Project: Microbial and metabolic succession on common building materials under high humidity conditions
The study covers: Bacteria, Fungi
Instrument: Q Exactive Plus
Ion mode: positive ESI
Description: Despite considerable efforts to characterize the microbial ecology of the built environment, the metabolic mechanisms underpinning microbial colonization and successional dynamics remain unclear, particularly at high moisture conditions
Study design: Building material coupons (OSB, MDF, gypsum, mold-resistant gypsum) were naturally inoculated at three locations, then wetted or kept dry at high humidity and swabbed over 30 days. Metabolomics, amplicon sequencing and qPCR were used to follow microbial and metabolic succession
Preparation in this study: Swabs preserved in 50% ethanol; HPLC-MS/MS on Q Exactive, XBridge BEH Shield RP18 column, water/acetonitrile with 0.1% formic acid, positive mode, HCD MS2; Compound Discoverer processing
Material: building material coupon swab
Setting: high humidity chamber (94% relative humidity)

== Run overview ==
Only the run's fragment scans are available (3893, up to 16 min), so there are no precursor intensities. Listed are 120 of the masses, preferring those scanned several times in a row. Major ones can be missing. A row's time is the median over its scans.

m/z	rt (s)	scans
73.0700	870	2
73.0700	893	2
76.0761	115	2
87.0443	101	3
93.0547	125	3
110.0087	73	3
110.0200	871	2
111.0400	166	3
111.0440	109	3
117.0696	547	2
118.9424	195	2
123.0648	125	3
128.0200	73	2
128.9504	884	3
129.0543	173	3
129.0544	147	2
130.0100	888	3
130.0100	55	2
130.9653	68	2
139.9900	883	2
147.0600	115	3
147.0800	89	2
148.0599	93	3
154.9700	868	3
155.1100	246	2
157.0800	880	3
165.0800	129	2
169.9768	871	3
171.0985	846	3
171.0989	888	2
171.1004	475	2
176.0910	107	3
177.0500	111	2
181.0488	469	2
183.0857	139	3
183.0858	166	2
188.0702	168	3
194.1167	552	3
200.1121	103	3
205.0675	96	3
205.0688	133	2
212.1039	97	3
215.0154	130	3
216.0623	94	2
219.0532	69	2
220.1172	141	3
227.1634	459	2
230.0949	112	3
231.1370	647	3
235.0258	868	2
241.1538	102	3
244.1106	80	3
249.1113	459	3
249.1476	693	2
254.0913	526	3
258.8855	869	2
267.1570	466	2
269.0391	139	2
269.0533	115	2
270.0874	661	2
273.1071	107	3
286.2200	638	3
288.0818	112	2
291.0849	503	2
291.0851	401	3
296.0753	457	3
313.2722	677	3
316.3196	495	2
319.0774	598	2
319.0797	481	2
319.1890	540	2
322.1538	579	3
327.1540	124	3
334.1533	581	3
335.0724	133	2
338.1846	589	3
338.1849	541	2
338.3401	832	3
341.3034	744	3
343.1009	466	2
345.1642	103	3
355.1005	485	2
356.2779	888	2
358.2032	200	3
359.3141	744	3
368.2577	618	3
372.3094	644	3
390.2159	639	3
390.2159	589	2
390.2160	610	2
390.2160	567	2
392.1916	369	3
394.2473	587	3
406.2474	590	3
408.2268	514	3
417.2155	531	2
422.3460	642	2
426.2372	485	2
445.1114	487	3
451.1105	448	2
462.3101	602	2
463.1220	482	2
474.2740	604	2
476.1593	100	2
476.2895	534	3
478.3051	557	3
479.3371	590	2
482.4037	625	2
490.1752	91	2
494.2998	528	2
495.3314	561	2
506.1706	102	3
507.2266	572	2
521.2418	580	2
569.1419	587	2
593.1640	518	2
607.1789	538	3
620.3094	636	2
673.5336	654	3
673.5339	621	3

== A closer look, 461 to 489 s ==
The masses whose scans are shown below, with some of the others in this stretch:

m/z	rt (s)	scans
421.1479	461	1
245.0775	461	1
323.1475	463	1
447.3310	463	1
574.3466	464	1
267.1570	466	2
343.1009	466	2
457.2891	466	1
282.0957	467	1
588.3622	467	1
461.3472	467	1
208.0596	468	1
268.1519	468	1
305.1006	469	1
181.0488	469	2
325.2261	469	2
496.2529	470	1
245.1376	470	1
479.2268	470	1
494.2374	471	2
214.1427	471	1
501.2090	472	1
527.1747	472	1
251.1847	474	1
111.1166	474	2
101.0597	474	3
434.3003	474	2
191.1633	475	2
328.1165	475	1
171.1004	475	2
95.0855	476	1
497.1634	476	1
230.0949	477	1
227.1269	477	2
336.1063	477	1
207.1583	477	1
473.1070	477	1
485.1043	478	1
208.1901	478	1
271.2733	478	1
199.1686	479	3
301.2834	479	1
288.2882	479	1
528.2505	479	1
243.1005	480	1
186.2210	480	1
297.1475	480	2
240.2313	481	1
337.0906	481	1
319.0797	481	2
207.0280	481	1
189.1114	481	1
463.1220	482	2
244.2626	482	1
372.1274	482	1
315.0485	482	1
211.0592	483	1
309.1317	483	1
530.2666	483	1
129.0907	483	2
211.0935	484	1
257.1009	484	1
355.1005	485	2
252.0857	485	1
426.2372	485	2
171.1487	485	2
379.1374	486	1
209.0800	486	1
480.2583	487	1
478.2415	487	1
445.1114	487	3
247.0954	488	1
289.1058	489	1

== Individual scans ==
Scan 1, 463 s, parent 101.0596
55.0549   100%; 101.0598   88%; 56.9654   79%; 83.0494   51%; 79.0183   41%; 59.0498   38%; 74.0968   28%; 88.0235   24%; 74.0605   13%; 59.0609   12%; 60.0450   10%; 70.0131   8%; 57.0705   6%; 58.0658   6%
Ion C5H9O2+, likely [M+H]+ of C5H8O2; structure open.

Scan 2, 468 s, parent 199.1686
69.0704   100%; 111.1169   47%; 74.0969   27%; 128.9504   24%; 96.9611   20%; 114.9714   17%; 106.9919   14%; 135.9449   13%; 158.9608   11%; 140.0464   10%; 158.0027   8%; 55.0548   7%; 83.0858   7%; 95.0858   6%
Ion C12H23O2+, likely [M+H]+ of C12H22O2; structure open. A better scan would help confirm this.
Annotated peaks:
  55.0548 C4H7+
  69.0704 C5H9+
  83.0858 C6H11+
  95.0858 C7H11+
  111.1169 C8H15+

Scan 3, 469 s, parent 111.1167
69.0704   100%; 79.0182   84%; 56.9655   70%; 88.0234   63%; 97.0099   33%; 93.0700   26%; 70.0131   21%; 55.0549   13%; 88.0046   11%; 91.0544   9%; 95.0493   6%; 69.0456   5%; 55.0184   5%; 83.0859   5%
Tentative composition C8H15+. A better scan would help confirm this. Much of the strong signal is not assigned to this ion.

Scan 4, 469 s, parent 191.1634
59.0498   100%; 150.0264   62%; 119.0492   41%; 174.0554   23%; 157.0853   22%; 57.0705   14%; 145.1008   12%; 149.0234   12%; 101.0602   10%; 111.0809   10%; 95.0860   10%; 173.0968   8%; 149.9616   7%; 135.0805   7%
Tentative composition C10H23O3+. Much of the strong signal is not assigned to this ion.

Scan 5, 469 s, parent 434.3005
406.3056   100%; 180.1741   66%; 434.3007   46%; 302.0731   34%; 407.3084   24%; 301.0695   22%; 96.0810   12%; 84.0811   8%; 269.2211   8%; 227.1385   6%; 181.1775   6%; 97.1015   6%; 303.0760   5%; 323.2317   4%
Tentative composition C24H40N3O4+.
Annotated peaks:
  84.0811 C5H10N+
  96.0810 C6H10N+
  97.1015 C7H13+
  180.1741 C12H22N+
  227.1385 C11H19N2O3+
  269.2211 C15H29N2O2+
  323.2317 C18H31N2O3+
  406.3056 C23H40N3O3+
  434.3007 C24H40N3O4+ (precursor)

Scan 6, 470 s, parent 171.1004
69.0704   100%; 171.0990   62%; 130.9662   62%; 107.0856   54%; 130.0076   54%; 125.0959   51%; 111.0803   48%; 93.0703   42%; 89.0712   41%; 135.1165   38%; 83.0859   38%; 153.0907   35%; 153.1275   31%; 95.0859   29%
Mass differences fit H2O to 153.0907, CH2O2 to 125.0959, C2H4O2 to 111.0803, CH2O2 + H2O to 107.0856. Fragments with one fitting formula: 125.0959 C8H13O+, 111.0803 C7H11O+, 107.0856 C8H11+, 95.0859 C7H11+, 93.0703 C7H9+, 83.0859 C6H11+, 69.0704 C5H9+.

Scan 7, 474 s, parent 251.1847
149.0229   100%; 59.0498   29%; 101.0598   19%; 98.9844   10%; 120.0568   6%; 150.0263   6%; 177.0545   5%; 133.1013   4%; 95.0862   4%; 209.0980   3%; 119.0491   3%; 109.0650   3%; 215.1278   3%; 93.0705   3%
Fragments with one fitting formula: 59.0498 C3H7O+.

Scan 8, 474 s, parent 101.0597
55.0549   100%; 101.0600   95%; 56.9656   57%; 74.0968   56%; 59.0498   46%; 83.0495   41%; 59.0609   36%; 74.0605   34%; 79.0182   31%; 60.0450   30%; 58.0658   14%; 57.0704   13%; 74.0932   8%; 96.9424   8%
The ion is C5H9O2+. May be an in-source fragment.

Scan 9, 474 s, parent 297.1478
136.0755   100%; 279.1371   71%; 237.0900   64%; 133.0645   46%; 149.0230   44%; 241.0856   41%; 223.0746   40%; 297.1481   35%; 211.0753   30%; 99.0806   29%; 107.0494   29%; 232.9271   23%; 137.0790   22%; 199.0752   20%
Ion C19H21O3+, likely [M+H]+ of C19H20O3; structure open.
Annotated peaks:
  99.0806 C6H11O+
  107.0494 C7H7O+
  133.0645 C9H9O+
  149.0230 C8H5O3+
  199.0752 C13H11O2+
  211.0753 C14H11O2+
  223.0746 C15H11O2+
  237.0900 C16H13O2+
  241.0856 C15H13O3+
  279.1371 C19H19O2+
  297.1481 C19H21O3+ (precursor)

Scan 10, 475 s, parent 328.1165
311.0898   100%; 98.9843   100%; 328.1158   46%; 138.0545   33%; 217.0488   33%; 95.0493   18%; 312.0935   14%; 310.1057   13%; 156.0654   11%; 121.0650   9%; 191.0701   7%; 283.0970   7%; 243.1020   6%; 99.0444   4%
Tentative composition C18H18NO5+.
Annotated peaks:
  95.0493 C6H7O+
  99.0444 C5H7O2+
  121.0650 C8H9O+
  138.0545 C7H8NO2+
  156.0654 C7H10NO3+
  191.0701 C11H11O3+
  217.0488 C12H9O4+
  243.1020 C15H15O3+
  283.0970 C17H15O4+
  310.1057 C18H16NO4+
  311.0898 C18H15O5+
  328.1158 C18H18NO5+ (precursor)

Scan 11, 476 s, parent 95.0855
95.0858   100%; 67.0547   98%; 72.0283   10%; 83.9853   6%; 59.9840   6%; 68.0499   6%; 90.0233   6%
The ion is C7H11+. A better scan would help confirm this.
Annotated peaks:
  67.0547 C5H7+
  95.0858 C7H11+ (precursor)

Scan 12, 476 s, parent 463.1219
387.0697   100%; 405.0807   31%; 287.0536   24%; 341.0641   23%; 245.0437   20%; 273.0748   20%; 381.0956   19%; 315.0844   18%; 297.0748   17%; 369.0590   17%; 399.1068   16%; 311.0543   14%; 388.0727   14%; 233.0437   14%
The ion is C22H23O11+.
Annotated peaks:
  233.0437 C12H9O5+
  245.0437 C13H9O5+
  273.0748 C15H13O5+
  287.0536 C15H11O6+
  297.0748 C17H13O5+
  311.0543 C17H11O6+
  315.0844 C17H15O6+
  341.0641 C18H13O7+
  369.0590 C19H13O8+
  381.0956 C21H17O7+
  387.0697 C19H15O9+
  399.1068 C21H19O8+
  405.0807 C19H17O10+

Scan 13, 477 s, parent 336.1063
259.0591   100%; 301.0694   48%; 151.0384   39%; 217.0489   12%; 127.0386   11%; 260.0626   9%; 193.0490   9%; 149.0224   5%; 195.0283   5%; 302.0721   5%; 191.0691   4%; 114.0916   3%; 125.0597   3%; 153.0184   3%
The ion is C16H18NO7+. Class: Benzopyrans.
Annotated peaks:
  127.0386 C6H7O3+
  149.0224 C8H5O3+
  151.0384 C8H7O3+
  191.0691 C11H11O3+
  193.0490 C10H9O4+
  195.0283 C9H7O5+
  217.0489 C12H9O4+
  259.0591 C14H11O5+
  301.0694 C16H13O6+

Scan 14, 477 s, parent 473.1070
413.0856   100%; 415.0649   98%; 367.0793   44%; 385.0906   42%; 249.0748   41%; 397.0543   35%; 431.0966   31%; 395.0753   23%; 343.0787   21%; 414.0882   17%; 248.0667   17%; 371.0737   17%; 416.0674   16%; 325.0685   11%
Ion C23H21O11+, likely [M+H]+ of C23H20O11; structure open.
Annotated peaks:
  248.0667 C13H12O5+•
  249.0748 C13H13O5+
  325.0685 C18H13O6+
  367.0793 C20H15O7+
  371.0737 C19H15O8+
  385.0906 C20H17O8+
  395.0753 C21H15O8+
  397.0543 C20H13O9+
  413.0856 C21H17O9+
  415.0649 C20H15O10+
  431.0966 C21H19O10+

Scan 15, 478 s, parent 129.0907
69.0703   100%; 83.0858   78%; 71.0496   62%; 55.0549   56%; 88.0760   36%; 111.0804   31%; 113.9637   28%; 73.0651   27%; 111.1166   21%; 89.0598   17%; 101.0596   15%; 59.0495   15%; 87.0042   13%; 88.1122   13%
Mass differences fit H2O to 111.0804, C2H4 to 101.0596, CH2O2 to 83.0858, C2H4O2 to 69.0703. Fragments with one fitting formula: 111.0804 C7H11O+, 101.0596 C5H9O2+, 89.0598 C4H9O2+, 88.0760 C4H10NO+, 83.0858 C6H11+, 73.0651 C4H9O+, 71.0496 C4H7O+, 69.0703 C5H9+, 59.0495 C3H7O+, 55.0549 C4H7+. Possible markers: 89.0598 (polyethylene glycol unit).

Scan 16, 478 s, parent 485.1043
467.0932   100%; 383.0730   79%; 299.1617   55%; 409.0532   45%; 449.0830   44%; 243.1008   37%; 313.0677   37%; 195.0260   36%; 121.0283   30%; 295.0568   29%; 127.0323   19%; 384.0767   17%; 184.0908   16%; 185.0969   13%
Tentative composition C22H22NaO11+.
Annotated peaks:
  121.0283 C7H5O2+
  195.0260 C7H8NaO5+
  243.1008 C15H15O3+
  295.0568 C15H12NaO5+
  313.0677 C15H14NaO6+
  383.0730 C18H16NaO8+
  467.0932 C22H20NaO10+

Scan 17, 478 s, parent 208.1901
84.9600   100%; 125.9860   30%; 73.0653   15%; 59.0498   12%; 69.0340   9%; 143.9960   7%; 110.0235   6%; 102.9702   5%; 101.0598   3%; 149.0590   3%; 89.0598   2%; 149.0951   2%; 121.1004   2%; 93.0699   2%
Tentative composition C10H26NO3+. A better scan would help confirm this. Much of the strong signal is not assigned to this ion.

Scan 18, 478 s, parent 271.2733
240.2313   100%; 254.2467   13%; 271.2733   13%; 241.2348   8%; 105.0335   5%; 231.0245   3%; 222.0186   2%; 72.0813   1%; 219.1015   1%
Ion C16H35N2O+, likely [M+H]+ of C16H34N2O; structure open.
Annotated peaks:
  240.2313 C15H30NO+
  254.2467 C16H32NO+
  271.2733 C16H35N2O+ (precursor)

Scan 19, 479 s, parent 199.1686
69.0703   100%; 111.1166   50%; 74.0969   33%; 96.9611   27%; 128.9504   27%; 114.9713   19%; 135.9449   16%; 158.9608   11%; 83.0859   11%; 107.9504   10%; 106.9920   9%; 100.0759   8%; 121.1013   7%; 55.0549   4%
The ion is C12H23O2+. A better scan would help confirm this.
Annotated peaks:
  55.0549 C4H7+
  69.0703 C5H9+
  83.0859 C6H11+
  111.1166 C8H15+
  121.1013 C9H13+

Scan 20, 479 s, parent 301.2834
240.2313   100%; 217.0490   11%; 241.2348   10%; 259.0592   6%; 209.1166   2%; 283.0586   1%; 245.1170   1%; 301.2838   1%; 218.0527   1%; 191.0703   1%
Tentative composition C17H37N2O2+.
Annotated peaks:
  240.2313 C15H30NO+
  301.2838 C17H37N2O2+ (precursor)
Possible structures for C17H36N2O2 [M+H]+ (probability):
  0.46 lauramidopropyl dimethylamine oxide, CCCCCCCCCCCC(=O)NCCC[N+](C)(C)[O-]
  0.54 none of these

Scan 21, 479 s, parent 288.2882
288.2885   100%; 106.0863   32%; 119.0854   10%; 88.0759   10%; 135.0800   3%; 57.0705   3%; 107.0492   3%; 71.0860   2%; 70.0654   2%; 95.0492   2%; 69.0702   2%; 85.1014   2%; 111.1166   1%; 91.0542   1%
The ion is C17H38NO2+.
Annotated peaks:
  57.0705 C4H9+
  69.0702 C5H9+
  70.0654 C4H8N+
  71.0860 C5H11+
  85.1014 C6H13+
  88.0759 C4H10NO+
  106.0863 C4H12NO2+
  288.2885 C17H38NO2+ (precursor)

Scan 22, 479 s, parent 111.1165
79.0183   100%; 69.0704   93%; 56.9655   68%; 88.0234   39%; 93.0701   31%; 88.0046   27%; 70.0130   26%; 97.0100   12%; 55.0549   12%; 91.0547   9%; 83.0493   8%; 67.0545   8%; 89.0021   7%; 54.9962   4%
The ion is C8H15+. A better scan would help confirm this. Much of the strong signal is not assigned to this ion.

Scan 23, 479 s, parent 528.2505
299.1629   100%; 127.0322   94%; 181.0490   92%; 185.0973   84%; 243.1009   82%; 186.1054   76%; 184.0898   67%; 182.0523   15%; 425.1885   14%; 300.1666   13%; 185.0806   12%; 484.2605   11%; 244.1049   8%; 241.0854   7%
Mass differences fit CO2 to 484.2605. Tentative formulas, best first: C28H38N3O5S+, score 0.12.

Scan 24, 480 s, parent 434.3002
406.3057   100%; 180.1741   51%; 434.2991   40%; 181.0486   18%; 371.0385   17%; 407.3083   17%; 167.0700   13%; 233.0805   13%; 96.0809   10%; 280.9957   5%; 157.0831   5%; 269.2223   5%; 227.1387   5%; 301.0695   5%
Tentative composition C24H40N3O4+.
Annotated peaks:
  96.0809 C6H10N+
  167.0700 C9H11O3+
  180.1741 C12H22N+
  181.0486 C9H9O4+
  227.1387 C11H19N2O3+
  233.0805 C13H13O4+
  269.2223 C15H29N2O2+
  406.3057 C23H40N3O3+
  434.2991 C24H40N3O4+ (precursor)

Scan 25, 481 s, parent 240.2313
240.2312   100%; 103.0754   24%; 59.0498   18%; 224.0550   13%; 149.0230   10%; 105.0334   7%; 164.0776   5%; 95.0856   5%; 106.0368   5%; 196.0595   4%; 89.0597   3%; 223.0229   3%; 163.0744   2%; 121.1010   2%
Tentative composition C15H30NO+. This spectrum alone may not be enough to confirm it.

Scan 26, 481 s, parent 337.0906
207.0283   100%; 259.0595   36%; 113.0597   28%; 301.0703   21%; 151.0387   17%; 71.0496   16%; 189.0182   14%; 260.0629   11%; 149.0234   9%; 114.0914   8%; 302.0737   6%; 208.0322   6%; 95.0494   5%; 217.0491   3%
Ion C16H17O8+, likely [M+H]+ of C16H16O8; structure open.
Annotated peaks:
  71.0496 C4H7O+
  95.0494 C6H7O+
  113.0597 C6H9O2+
  149.0234 C8H5O3+
  151.0387 C8H7O3+
  207.0283 C10H7O5+
  259.0595 C14H11O5+
  301.0703 C16H13O6+

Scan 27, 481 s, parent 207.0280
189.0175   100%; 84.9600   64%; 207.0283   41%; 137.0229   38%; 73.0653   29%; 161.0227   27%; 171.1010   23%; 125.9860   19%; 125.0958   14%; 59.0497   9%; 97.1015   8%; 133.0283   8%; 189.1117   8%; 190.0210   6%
The ion is C10H7O5+. This ion alone may not settle the call.
Annotated peaks:
  133.0283 C8H5O2+
  137.0229 C7H5O3+
  161.0227 C9H5O3+
  207.0283 C10H7O5+ (precursor)

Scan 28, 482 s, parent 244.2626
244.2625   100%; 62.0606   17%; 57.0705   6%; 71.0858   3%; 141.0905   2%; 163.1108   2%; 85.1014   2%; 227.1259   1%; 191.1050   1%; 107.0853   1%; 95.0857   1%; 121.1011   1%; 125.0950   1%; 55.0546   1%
Ion C15H34NO+, likely [M+H]+ of C15H33NO; structure open.
Annotated peaks:
  55.0546 C4H7+
  57.0705 C4H9+
  62.0606 C2H8NO+
  71.0858 C5H11+
  85.1014 C6H13+
  95.0857 C7H11+
  244.2625 C15H34NO+ (precursor)

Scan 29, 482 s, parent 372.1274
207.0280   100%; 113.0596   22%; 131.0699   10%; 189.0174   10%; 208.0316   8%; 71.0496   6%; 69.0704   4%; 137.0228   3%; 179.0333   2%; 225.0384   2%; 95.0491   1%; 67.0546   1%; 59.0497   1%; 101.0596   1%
The ion is C16H22NO9+.
Annotated peaks:
  71.0496 C4H7O+
  113.0596 C6H9O2+
  131.0699 C6H11O3+
  207.0280 C10H7O5+

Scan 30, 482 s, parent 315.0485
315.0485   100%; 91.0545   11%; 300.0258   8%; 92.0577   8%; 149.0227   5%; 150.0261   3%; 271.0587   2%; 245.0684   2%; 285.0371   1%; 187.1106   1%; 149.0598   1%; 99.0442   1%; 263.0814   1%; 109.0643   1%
Ion C16H11O7+, likely [M+H]+ of C16H10O7; structure open.

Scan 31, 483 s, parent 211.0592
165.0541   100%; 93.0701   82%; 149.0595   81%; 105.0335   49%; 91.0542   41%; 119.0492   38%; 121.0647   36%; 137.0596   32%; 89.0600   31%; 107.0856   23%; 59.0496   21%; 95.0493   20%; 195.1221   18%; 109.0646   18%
Ion C10H11O5+, likely [M+H]+ of C10H10O5; structure open.
Annotated peaks:
  59.0496 C3H7O+
  91.0542 C7H7+
  93.0701 C7H9+
  95.0493 C6H7O+
  105.0335 C7H5O+
  109.0646 C7H9O+
  119.0492 C8H7O+
  121.0647 C8H9O+
  137.0596 C8H9O2+
  149.0595 C9H9O2+
  165.0541 C9H9O3+

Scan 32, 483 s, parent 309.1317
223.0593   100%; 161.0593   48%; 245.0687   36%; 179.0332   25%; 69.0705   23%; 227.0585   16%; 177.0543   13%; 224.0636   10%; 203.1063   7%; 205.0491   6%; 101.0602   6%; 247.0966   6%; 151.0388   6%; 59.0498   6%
Ion C16H21O6+, likely [M+H]+ of C16H20O6; structure open.
Annotated peaks:
  59.0498 C3H7O+
  69.0705 C5H9+
  101.0602 C5H9O2+
  151.0388 C8H7O3+
  161.0593 C10H9O2+
  177.0543 C10H9O3+
  179.0332 C9H7O4+
  203.1063 C13H15O2+
  205.0491 C11H9O4+
  223.0593 C11H11O5+
  247.0966 C14H15O4+
Possible structures for C16H20O6 [M+H]+ (probability):
  0.10 5-O-dimethylallylcyclopolic acid, COc1c(C)c(OCC=C(C)C)c(CO)c2c1C(=O)OC2O
  0.05 COc1c(C)c(OCC=C(C)C)c2c(c1C(=O)O)C(O)OC2
  0.85 none of these

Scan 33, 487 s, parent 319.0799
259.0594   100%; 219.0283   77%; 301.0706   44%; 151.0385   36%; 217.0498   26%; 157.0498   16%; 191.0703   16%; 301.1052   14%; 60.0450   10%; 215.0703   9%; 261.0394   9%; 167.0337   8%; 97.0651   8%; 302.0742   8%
[M+H]+ of C16H14O7, probably Octoketide 4b, Cc1cc(O)cc2c1C(=O)CC(O)(Cc1cc(=O)cc(O)o1)O2.
Annotated peaks:
  97.0651 C6H9O+
  151.0385 C8H7O3+
  157.0498 C7H9O4+
  167.0337 C8H7O4+
  191.0703 C11H11O3+
  215.0703 C13H11O3+
  217.0498 C12H9O4+
  219.0283 C11H7O5+
  259.0594 C14H11O5+
  261.0394 C13H9O6+
  301.0706 C16H13O6+
Possible structures for C16H14O7 [M+H]+ (probability):
  0.76 Octoketide 4b, Cc1cc(O)cc2c1C(=O)CC(O)(Cc1cc(=O)cc(O)o1)O2
  0.17 CC1(O)CC(=O)c2c(Cc3cc(O)cc(=O)o3)cc(O)cc2O1
  0.07 none of these

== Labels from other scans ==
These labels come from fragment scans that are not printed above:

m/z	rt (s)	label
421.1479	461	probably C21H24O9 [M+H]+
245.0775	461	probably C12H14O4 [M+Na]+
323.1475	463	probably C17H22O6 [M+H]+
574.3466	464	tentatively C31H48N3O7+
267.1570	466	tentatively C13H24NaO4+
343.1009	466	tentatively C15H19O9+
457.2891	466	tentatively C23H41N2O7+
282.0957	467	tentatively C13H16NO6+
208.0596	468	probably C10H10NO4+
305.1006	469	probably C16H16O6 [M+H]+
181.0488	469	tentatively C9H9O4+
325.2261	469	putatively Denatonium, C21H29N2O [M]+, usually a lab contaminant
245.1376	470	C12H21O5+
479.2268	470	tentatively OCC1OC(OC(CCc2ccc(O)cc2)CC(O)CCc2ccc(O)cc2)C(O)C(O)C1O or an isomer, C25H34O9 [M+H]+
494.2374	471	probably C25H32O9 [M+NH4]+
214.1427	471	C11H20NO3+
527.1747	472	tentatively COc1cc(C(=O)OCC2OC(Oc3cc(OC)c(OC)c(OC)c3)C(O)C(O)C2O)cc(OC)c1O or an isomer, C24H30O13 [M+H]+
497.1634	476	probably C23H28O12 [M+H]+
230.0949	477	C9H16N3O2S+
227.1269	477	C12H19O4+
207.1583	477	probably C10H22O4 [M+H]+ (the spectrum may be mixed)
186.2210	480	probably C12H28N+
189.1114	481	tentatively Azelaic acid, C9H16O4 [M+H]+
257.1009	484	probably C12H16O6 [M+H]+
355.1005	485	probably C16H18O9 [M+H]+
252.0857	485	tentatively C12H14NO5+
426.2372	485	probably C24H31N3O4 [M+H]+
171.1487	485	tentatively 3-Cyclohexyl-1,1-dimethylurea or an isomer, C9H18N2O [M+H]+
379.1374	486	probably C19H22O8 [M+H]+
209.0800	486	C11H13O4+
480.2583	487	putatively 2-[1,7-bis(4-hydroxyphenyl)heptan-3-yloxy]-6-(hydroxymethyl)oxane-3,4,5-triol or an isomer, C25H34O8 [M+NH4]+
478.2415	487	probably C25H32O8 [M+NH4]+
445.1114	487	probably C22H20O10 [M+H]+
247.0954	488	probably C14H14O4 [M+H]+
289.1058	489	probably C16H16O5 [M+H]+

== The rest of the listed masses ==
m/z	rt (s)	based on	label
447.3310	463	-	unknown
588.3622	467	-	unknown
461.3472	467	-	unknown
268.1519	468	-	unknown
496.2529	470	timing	probably [M+NH4]+ of the molecule that gives 479.2268 (C25H34O9)
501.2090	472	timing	probably [M+Na]+ of the molecule that gives 479.2268 (C25H34O9)
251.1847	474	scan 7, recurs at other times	unknown (perhaps background, or a peak's tail)
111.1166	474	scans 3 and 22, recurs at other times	tentatively C8H15+ (the spectrum may be mixed) (perhaps background, or a peak's tail)
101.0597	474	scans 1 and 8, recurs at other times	probably C5H8O2 [M+H]+ (perhaps background, or a peak's tail)
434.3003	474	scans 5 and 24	tentatively C24H40N3O4+
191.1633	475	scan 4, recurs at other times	tentatively C10H23O3+ (the spectrum may be mixed) (perhaps background, or a peak's tail)
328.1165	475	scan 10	tentatively C18H18NO5+
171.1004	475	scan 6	unknown
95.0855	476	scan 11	probably C7H11+
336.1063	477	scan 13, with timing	probably [M+NH4]+ of the molecule that gives 319.0797 (likely Octoketide 4b)
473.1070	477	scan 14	probably C23H20O11 [M+H]+
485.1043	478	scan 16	tentatively C22H22NaO11+
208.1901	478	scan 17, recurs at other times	tentatively C10H26NO3+ (the spectrum may be mixed) (perhaps background, or a peak's tail)
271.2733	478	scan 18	probably C16H34N2O [M+H]+
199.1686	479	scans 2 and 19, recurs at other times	probably C12H22O2 [M+H]+ (perhaps background, or a peak's tail)
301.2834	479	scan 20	tentatively C17H37N2O2+
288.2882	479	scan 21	C17H38NO2+
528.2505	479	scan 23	unknown
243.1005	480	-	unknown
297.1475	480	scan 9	probably C19H20O3 [M+H]+
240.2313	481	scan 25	tentatively C15H30NO+
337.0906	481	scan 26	probably C16H16O8 [M+H]+
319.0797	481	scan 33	likely Octoketide 4b, C16H14O7 [M+H]+
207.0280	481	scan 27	probably C10H7O5+
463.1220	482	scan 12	C22H23O11+
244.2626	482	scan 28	probably C15H33NO [M+H]+
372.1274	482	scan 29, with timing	probably [M+NH4]+ of the molecule that gives 355.1005 (C16H18O9)
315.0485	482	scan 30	probably C16H10O7 [M+H]+
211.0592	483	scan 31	probably C10H10O5 [M+H]+
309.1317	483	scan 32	probably C16H20O6 [M+H]+
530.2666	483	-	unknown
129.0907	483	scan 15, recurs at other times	unknown (perhaps background, or a peak's tail)
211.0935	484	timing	probably [M+Na]+ of the molecule that gives 189.1114 (tentatively Azelaic acid)

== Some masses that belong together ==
- At 470 s, 3 masses probably come from one molecule, tentatively OCC1OC(OC(CCc2ccc(O)cc2)CC(O)CCc2ccc(O)cc2)C(O)C(O)C1O or an isomer (C25H34O9): 479.2268 [M+H]+, 501.2090 [M+Na]+ and 496.2529 [M+NH4]+.
- At 481 s, 2 masses probably come from one molecule, likely Octoketide 4b (C16H14O7): 319.0797 [M+H]+ and 336.1063 [M+NH4]+.
- At 481 s, 2 masses probably come from one molecule, tentatively Azelaic acid (C9H16O4): 189.1114 [M+H]+ and 211.0935 [M+Na]+.
- At 485 s, 2 masses probably come from one molecule, C16H18O9: 355.1005 [M+H]+ and 372.1274 [M+NH4]+.